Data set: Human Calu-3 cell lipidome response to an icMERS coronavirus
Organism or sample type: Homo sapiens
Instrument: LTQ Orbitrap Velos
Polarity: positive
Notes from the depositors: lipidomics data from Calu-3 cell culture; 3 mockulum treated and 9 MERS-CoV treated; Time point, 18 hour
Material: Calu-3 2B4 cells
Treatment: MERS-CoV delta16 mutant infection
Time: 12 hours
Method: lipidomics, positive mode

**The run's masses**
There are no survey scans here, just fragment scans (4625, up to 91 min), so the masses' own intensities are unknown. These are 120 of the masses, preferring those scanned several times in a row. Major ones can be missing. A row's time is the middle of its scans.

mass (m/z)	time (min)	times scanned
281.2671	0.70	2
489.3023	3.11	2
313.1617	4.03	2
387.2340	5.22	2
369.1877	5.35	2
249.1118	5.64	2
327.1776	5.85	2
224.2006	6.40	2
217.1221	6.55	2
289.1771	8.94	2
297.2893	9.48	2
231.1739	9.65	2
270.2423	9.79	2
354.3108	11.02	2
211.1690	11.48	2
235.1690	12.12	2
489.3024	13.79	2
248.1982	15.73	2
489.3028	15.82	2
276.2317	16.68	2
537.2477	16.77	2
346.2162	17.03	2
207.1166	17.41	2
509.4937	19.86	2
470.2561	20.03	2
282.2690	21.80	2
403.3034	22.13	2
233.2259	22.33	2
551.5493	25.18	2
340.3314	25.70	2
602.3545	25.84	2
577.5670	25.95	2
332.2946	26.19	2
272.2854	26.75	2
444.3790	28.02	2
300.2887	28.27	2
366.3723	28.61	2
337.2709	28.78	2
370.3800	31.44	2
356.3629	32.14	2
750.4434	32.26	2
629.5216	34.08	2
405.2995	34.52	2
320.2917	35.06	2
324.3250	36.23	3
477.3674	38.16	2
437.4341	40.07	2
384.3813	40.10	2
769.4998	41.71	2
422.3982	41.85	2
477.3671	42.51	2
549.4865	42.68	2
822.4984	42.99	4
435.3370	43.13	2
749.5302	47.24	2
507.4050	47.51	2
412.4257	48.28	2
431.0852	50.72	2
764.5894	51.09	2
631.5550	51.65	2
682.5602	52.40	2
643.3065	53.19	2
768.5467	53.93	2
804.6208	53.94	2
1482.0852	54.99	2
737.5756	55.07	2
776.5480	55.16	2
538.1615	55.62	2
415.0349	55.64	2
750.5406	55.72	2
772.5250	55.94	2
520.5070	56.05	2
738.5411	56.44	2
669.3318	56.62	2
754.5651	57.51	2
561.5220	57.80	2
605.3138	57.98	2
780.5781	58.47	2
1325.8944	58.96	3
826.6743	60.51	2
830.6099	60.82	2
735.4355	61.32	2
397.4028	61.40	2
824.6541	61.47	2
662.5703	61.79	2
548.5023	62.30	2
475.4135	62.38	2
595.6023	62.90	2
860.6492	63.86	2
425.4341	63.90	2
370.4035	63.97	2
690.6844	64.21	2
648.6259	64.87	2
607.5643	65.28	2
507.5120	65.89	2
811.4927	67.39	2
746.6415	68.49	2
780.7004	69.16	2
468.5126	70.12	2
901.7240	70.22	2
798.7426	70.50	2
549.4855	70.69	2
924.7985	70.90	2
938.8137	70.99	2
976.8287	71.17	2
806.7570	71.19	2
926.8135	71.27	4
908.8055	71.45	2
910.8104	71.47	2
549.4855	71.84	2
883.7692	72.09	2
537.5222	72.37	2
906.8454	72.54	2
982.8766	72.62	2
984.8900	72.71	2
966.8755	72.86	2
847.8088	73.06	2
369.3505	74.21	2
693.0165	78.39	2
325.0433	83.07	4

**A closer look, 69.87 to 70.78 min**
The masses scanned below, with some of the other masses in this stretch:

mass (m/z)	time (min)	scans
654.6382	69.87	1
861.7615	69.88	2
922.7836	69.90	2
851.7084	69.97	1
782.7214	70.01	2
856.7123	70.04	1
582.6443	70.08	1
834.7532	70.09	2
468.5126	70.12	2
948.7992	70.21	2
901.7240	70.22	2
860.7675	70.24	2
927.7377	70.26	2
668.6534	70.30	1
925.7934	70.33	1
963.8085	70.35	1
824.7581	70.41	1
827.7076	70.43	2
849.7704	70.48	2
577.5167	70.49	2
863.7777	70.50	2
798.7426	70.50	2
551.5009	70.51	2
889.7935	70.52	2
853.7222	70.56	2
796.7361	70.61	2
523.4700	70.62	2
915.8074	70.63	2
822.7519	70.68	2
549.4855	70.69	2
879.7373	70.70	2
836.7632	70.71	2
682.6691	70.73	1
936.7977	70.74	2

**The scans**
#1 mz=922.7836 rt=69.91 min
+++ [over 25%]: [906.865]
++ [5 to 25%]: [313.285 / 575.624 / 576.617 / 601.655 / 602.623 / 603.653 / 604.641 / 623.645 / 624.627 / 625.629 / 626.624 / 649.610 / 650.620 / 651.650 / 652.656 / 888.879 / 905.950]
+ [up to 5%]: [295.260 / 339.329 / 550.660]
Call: Best ion formula, uncertain: C59H104NO6+.

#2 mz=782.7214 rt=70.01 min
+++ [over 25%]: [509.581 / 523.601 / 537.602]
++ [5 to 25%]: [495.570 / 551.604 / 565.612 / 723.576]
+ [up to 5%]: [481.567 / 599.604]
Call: Best ion formula, uncertain: C48H96NO6+.

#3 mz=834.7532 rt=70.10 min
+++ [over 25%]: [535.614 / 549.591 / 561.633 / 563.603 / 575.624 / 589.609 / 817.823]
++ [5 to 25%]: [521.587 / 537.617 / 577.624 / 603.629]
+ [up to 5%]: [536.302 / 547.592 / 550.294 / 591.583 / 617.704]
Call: Best ion formula, uncertain: C52H100NO6+. A better scan would help confirm this.

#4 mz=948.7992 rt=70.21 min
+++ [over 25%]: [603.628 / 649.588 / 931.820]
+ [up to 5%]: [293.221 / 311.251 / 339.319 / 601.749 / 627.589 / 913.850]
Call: Best ion formula, uncertain: C61H106NO6+.

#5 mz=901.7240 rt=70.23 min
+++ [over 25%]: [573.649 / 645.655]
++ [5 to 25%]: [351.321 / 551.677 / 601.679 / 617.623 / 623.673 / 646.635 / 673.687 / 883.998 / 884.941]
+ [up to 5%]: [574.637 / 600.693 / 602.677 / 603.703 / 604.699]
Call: Best ion formula, uncertain: C57H98NaO6+. A better scan would help confirm this.

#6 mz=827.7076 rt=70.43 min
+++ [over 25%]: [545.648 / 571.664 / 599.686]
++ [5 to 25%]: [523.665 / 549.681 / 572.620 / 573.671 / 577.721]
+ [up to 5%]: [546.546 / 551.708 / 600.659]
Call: Ion formula C51H96NaO6+; adduct and structure open. A better scan would help confirm this.

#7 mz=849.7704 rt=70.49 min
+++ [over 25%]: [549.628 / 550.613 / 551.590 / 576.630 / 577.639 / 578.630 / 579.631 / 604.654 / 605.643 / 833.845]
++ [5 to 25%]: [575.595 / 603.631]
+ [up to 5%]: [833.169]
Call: Best ion formula, uncertain: C53H102NO6+. What was isolated is the M+1 isotope of that ion.

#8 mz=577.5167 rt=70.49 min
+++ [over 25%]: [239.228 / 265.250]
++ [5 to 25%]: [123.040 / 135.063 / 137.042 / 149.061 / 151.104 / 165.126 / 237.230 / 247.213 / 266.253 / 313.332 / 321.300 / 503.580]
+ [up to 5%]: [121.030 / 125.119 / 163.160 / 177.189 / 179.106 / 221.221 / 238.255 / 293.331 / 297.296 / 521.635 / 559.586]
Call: Best ion formula, uncertain: C37H69O4+. A better scan would help confirm this.

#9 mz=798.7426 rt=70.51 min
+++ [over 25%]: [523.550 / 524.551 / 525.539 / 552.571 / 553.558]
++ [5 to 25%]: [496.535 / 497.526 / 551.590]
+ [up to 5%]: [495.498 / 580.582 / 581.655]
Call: Best ion formula, uncertain: C49H98NO6+. What was isolated is the M+2 isotope of that ion.

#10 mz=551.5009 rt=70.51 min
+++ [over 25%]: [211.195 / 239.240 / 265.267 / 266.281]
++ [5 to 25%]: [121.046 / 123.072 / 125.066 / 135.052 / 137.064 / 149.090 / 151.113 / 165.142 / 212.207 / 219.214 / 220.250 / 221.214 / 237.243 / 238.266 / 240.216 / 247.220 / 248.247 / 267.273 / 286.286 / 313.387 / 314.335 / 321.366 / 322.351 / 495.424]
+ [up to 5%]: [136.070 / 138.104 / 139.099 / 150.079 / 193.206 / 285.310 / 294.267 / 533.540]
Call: Best ion formula, uncertain: C35H67O4+. A better scan would help confirm this.

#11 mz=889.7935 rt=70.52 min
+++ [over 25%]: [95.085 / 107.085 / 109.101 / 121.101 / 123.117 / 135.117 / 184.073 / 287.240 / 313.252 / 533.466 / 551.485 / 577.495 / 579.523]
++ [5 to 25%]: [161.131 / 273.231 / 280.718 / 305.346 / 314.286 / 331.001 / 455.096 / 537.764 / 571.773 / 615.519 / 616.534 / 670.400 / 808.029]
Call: Fragments with one fitting formula: 135.117 C10H15+, 123.117 C9H15+, 121.101 C9H13+, 109.101 C8H13+, 107.085 C8H11+, 95.085 C7H11+.

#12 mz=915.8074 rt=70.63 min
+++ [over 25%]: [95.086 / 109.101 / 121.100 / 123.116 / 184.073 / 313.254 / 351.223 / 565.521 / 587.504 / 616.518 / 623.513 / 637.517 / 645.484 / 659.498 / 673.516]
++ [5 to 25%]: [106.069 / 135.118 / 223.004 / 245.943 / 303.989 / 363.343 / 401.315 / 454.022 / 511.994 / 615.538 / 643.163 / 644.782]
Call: Fragments with one fitting formula: 123.116 C9H15+, 109.101 C8H13+, 95.086 C7H11+.

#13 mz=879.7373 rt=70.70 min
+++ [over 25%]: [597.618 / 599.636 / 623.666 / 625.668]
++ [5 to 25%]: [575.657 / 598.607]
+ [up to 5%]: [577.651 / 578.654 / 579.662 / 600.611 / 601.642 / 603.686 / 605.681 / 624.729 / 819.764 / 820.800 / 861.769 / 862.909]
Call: Ion formula C55H100NaO6+; adduct and structure open. A better scan would help confirm this.

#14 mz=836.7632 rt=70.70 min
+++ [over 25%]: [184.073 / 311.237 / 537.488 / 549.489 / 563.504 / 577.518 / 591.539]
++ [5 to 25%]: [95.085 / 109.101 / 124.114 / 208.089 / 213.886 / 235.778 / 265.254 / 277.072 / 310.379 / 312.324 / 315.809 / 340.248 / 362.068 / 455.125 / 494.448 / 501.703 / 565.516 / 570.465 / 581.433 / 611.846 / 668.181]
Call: Fragments with one fitting formula: 109.101 C8H13+, 95.085 C7H11+.

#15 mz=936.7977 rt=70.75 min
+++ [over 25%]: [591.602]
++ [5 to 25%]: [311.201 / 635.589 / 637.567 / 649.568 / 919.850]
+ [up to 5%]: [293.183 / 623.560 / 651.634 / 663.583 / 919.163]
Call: Ion formula C60H106NO6+; adduct and structure open. A better scan would help confirm this.

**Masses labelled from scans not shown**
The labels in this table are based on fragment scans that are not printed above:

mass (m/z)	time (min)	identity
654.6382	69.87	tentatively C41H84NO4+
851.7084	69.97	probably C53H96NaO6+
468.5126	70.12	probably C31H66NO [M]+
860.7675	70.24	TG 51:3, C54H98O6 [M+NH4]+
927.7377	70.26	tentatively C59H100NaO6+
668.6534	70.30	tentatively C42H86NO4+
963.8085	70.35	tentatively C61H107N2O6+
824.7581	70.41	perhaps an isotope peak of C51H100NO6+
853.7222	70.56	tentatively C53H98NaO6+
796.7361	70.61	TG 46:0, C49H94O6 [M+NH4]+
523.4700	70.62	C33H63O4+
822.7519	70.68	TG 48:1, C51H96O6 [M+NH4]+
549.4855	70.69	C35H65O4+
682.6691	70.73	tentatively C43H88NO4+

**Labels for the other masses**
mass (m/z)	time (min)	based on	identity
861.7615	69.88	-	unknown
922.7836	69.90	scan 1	tentatively C59H104NO6+
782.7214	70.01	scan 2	tentatively C48H96NO6+
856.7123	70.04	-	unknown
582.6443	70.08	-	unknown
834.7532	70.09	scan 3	tentatively C52H100NO6+
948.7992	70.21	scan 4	tentatively C61H106NO6+
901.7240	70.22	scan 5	tentatively C57H98NaO6+
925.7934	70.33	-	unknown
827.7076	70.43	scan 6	probably C51H96NaO6+
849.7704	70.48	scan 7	perhaps an isotope peak of C53H102NO6+
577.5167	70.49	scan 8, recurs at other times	tentatively C37H69O4+ (perhaps background, or a peak's tail)
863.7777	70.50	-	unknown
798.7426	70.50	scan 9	perhaps an isotope peak of C49H98NO6+
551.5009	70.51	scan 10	tentatively C35H67O4+
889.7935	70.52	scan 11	unknown
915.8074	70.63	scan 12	unknown
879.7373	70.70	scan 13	probably C55H100NaO6+
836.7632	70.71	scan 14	unknown
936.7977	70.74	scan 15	probably C60H106NO6+